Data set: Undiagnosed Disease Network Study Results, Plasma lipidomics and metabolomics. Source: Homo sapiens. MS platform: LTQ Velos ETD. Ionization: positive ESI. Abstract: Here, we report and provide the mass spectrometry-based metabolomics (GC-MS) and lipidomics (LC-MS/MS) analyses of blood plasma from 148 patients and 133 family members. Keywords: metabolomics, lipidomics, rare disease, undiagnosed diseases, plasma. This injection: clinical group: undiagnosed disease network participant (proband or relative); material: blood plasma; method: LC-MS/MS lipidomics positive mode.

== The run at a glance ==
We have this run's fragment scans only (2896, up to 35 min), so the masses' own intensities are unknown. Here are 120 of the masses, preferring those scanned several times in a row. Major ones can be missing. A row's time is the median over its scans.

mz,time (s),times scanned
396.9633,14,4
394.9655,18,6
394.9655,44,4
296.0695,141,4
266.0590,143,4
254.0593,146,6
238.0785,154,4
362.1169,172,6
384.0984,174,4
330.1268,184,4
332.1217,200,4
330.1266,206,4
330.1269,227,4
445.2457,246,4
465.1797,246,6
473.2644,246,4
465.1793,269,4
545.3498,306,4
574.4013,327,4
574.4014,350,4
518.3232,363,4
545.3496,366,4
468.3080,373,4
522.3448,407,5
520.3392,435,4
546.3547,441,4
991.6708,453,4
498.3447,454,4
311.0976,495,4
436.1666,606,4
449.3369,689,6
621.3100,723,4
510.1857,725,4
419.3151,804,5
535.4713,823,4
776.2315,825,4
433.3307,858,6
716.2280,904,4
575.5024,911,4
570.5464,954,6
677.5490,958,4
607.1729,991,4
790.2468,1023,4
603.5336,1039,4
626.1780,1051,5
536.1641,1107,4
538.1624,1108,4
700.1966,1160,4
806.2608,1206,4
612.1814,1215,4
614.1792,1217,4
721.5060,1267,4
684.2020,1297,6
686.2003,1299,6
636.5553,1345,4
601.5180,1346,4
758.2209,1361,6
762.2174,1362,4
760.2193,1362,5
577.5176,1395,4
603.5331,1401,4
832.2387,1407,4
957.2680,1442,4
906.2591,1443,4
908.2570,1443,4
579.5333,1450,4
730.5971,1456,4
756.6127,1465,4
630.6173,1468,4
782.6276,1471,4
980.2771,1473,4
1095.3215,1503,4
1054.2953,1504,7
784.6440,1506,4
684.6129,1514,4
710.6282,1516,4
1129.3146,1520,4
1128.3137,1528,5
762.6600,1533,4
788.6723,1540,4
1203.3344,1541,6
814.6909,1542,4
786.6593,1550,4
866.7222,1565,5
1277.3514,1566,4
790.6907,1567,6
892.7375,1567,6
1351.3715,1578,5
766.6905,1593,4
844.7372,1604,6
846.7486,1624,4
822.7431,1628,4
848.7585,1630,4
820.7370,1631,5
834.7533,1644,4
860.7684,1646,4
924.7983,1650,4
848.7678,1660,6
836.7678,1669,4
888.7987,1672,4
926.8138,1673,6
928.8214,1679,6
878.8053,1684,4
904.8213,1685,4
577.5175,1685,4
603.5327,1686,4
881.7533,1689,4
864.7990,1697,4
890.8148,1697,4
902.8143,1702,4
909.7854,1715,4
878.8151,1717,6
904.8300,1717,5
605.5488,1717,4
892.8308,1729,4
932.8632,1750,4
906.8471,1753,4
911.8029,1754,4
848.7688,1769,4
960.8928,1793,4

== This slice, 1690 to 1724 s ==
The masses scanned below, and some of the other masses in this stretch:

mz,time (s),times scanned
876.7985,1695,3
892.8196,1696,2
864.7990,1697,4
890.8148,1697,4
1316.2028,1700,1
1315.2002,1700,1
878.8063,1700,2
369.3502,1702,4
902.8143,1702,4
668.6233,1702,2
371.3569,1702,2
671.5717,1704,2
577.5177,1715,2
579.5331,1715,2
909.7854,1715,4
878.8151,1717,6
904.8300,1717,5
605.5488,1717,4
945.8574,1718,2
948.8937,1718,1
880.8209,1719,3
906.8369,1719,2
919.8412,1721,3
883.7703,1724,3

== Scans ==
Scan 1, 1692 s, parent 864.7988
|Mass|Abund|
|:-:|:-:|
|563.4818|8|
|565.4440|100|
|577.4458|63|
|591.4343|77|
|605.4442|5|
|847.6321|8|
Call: Tentative composition C54H106NO6+. Much of the strong signal is not assigned to this ion.

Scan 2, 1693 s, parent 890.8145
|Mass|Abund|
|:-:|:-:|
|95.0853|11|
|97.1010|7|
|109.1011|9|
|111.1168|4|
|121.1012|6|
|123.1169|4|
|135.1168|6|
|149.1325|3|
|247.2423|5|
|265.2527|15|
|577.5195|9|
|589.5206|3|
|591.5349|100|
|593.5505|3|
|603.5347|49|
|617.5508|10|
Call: Lipid: TG 53:2 (C56H104O6, [M+NH4]+).
Peak assignments: 95.0853 = C7H11+; 97.1010 = C7H13+; 109.1011 = C8H13+; 121.1012 = C9H13+; 123.1169 = C9H15+; 135.1168 = C10H15+; 247.2423 = C18H31+; 265.2527 = C18H33O+; 577.5195 = C37H69O4+; 591.5349 = C38H71O4+; 603.5347 = C39H71O4+; 617.5508 = C40H73O4+

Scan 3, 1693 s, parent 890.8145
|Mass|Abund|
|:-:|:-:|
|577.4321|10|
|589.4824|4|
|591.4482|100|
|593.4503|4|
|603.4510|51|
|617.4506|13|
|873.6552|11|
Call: Tentative composition C56H108NO6+. This scan alone may not settle the call. Much of the strong signal is not assigned to this ion.

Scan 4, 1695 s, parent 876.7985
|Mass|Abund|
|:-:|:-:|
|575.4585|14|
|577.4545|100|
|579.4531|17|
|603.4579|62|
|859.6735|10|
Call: Composition C55H106NO6+; not identified further. This scan alone may not settle the call. Much of the strong signal is not assigned to this ion.

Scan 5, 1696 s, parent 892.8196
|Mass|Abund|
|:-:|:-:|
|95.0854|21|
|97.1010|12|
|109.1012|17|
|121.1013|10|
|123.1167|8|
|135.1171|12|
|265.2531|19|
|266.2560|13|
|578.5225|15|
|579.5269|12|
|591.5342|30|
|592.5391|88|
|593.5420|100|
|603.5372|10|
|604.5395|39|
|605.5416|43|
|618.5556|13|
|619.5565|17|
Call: Tentative composition C56H108NO6+. What was isolated is the M+2 isotope of that ion.

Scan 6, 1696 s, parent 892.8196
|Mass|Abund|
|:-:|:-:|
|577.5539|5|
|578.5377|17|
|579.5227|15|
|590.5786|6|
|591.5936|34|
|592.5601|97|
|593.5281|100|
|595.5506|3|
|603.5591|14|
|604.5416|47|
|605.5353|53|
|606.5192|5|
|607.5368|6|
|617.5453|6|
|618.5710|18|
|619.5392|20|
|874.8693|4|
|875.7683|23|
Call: Tentative composition C56H108NO6+. What was isolated is the M+2 isotope of that ion.

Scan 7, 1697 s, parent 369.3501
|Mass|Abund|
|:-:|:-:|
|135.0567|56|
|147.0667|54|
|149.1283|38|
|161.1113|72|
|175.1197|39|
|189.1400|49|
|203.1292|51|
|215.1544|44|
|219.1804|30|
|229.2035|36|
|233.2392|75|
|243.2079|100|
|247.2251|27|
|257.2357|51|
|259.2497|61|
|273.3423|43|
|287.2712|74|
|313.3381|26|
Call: Tentative composition C27H45+. This scan alone may not settle the call. Much of the strong signal is not assigned to this ion.

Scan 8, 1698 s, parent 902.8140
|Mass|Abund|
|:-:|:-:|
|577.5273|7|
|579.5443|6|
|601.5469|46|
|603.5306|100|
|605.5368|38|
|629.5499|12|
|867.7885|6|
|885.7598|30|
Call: Composition C57H108NO6+; not identified further. This scan alone may not settle the call.

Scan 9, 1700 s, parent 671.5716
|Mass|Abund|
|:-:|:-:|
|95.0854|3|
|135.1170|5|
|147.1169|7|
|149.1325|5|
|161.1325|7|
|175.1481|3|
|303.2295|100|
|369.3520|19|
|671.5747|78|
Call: Tentatively the lipid CE 18:2 (C45H76O2, [M+Na]+). Estimated probability 0.58.
Peak assignments: 135.1170 = C10H15+; 147.1169 = C11H15+; 149.1325 = C11H17+; 161.1325 = C12H17+; 303.2295 = C18H32NaO2+; 369.3520 = C27H45+; 671.5747 = C45H76NaO2+ precursor

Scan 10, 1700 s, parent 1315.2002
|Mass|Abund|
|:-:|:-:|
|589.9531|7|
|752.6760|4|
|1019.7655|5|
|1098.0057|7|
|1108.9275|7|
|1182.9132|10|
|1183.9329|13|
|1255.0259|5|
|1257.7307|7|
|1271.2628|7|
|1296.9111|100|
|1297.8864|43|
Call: Composition C90H156NO4+; not identified further. Another ion of the same compound would help confirm this. Much of the strong signal is not assigned to this ion.

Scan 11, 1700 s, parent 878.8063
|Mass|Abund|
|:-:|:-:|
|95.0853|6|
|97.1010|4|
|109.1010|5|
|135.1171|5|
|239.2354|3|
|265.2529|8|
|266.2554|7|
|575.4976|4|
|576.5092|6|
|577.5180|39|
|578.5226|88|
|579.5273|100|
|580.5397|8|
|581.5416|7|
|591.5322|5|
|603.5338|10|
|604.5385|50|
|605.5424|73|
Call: Composition C55H106NO6+; not identified further. What was isolated is the M+2 isotope of that ion.

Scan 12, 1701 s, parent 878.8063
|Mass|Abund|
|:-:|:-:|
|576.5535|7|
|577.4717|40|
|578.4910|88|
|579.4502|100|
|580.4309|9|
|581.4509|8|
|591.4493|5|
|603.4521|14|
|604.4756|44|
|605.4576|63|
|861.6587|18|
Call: Tentative composition C55H106NO6+. What was isolated is the M+2 isotope of that ion.

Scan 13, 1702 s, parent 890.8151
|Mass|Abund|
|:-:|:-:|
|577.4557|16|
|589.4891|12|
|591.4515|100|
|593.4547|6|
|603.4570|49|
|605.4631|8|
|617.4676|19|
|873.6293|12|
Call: Tentative composition C56H108NO6+. Much of the strong signal is not assigned to this ion.

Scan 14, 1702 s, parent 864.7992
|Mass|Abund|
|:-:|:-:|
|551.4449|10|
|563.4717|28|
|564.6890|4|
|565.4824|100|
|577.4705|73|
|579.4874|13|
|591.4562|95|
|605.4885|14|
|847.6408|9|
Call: Tentative composition C54H106NO6+.

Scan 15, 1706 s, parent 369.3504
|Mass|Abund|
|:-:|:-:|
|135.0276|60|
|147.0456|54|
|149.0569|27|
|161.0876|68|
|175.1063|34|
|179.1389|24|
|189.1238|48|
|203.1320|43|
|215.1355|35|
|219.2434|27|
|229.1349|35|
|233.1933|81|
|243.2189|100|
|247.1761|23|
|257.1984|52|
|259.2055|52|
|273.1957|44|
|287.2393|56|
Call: Composition C27H45+; not identified further. This scan alone may not settle the call. Much of the strong signal is not assigned to this ion.

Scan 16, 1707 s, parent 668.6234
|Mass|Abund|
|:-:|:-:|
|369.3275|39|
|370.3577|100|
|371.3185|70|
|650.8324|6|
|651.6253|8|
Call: Tentative composition C45H80NO2+. What was isolated is the M+2 isotope of that ion. Estimated probability 0.52.

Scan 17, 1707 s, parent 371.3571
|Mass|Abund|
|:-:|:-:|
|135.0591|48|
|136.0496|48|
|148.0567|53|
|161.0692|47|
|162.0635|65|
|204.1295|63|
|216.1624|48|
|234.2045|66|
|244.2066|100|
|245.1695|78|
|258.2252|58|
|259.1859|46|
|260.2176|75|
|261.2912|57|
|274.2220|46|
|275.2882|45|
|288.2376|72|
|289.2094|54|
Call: Tentative composition C27H45+. What was isolated is the M+2 isotope of that ion.

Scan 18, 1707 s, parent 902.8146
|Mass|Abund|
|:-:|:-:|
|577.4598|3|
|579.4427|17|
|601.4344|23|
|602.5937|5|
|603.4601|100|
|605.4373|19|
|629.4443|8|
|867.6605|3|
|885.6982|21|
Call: Composition C57H108NO6+; not identified further. Much of the strong signal is not assigned to this ion.

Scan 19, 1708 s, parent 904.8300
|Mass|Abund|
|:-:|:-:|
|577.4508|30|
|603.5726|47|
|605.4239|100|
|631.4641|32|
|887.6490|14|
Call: Tentative composition C57H110NO6+. Much of the strong signal is not assigned to this ion.

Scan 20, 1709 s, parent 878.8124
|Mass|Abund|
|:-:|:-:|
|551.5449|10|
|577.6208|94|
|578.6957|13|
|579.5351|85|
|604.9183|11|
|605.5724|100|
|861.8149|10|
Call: Tentative composition C55H108NO6+. Estimated probability 0.76.
Peak assignments: 579.5351 = C37H71O4+

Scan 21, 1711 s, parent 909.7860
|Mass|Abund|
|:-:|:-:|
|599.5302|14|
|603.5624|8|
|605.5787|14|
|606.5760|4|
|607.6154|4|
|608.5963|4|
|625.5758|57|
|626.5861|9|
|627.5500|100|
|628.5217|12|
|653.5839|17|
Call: Composition C57H106NaO6+; not identified further. This scan alone may not settle the call.

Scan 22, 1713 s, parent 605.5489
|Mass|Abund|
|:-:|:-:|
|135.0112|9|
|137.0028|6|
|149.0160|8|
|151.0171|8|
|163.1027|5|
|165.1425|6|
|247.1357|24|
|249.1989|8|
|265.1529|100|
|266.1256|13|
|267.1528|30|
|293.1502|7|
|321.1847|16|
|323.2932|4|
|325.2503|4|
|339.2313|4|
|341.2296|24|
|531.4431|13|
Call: Composition C39H73O4+; not identified further. This scan alone may not settle the call. Much of the strong signal is not assigned to this ion.

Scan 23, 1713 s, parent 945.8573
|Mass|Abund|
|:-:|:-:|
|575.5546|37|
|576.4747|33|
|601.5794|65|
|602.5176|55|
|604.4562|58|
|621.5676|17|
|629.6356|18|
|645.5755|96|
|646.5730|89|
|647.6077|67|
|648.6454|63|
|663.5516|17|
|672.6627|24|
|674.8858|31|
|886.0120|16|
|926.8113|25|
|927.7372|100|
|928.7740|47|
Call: Tentative composition C59H113N2O6+. Another ion of the same compound would help confirm this.

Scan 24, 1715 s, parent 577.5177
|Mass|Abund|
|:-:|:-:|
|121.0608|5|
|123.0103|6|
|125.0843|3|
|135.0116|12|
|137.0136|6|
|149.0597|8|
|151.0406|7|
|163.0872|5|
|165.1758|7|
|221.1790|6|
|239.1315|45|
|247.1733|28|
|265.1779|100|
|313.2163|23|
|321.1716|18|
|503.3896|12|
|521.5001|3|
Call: Composition C37H69O4+; not identified further. This scan alone may not settle the call.

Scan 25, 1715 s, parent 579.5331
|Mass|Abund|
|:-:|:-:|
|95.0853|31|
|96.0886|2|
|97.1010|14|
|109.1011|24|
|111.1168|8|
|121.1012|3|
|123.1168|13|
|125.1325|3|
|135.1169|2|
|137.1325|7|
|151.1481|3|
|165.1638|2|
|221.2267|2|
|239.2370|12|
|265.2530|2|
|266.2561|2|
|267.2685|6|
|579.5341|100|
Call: Tentative composition C37H71O4+.
Peak assignments: 95.0853 = C7H11+; 97.1010 = C7H13+; 109.1011 = C8H13+; 111.1168 = C8H15+; 121.1012 = C9H13+; 123.1168 = C9H15+; 125.1325 = C9H17+; 135.1169 = C10H15+; 137.1325 = C10H17+; 151.1481 = C11H19+; 165.1638 = C12H21+; 221.2267 = C16H29+; 239.2370 = C16H31O+; 265.2530 = C18H33O+; 267.2685 = C18H35O+; 579.5341 = C37H71O4+ precursor

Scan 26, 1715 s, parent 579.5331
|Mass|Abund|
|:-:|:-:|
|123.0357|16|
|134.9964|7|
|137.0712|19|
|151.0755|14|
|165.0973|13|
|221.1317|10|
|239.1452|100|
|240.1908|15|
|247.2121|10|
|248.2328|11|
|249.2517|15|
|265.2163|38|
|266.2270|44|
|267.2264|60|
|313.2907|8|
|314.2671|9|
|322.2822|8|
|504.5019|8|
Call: Composition C37H71O4+; not identified further. This scan alone may not settle the call.

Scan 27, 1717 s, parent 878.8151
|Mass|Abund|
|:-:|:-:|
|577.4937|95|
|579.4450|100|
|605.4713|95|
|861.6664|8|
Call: Tentative composition C55H108NO6+. Much of the strong signal is not assigned to this ion.

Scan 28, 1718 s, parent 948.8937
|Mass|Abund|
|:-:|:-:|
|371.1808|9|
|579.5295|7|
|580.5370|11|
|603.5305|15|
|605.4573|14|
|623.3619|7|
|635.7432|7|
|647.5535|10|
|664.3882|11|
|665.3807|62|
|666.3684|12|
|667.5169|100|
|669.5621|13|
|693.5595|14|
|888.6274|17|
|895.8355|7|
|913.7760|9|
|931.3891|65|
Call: Tentative composition C60H118NO6+. Much of the strong signal is not assigned to this ion.

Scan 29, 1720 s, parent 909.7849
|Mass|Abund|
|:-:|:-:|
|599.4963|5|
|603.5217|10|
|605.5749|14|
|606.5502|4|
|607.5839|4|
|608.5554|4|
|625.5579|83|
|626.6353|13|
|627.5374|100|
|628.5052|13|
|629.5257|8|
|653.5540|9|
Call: Composition C57H106NaO6+; not identified further. This scan alone may not settle the call.

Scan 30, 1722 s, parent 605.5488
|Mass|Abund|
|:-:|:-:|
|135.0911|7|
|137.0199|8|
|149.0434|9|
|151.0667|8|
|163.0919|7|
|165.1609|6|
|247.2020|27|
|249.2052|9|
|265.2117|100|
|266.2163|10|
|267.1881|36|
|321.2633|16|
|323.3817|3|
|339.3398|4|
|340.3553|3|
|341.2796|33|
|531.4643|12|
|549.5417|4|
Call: Tentative composition C39H73O4+. Much of the strong signal is not assigned to this ion.

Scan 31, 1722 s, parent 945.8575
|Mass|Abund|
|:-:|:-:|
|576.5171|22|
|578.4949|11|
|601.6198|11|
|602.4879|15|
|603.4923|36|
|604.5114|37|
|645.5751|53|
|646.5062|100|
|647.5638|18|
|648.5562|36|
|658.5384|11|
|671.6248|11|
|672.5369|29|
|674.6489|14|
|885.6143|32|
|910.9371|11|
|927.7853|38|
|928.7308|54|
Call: Tentative composition C59H113N2O6+. Another ion of the same compound would help confirm this.

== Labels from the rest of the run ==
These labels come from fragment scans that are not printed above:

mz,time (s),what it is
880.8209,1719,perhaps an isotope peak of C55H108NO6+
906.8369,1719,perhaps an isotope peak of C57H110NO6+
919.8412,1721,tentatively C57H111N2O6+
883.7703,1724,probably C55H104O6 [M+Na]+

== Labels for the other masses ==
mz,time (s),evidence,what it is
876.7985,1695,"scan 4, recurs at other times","probably C55H106NO6+ (the spectrum may be mixed) (perhaps background, or a peak's tail)"
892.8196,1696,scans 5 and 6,perhaps an isotope peak of C56H108NO6+
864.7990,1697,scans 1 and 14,tentatively C54H106NO6+ (the spectrum may be mixed)
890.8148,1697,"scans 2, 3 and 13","TG 53:2, C56H104O6 [M+NH4]+"
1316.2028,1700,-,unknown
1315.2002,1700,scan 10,probably C90H156NO4+ (the spectrum may be mixed)
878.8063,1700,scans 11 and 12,perhaps an isotope peak of C55H106NO6+
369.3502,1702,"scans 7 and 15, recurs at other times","tentatively C27H45+ (the spectrum may be mixed) (perhaps background, or a peak's tail)"
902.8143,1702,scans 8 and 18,probably C57H108NO6+
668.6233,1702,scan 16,perhaps an isotope peak of C45H80NO2+
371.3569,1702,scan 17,perhaps an isotope peak of C27H45+
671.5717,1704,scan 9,"tentatively CE 18:2, C45H76O2 [M+Na]+"
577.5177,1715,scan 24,probably C37H69O4+
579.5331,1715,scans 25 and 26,tentatively C37H71O4+
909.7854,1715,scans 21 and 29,probably C57H106NaO6+
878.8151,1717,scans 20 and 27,tentatively C55H108NO6+
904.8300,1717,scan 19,tentatively C57H110NO6+ (the spectrum may be mixed)
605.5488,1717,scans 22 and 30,probably C39H73O4+ (the spectrum may be mixed)
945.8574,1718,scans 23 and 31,tentatively C59H113N2O6+
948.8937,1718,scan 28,tentatively C60H118NO6+ (the spectrum may be mixed)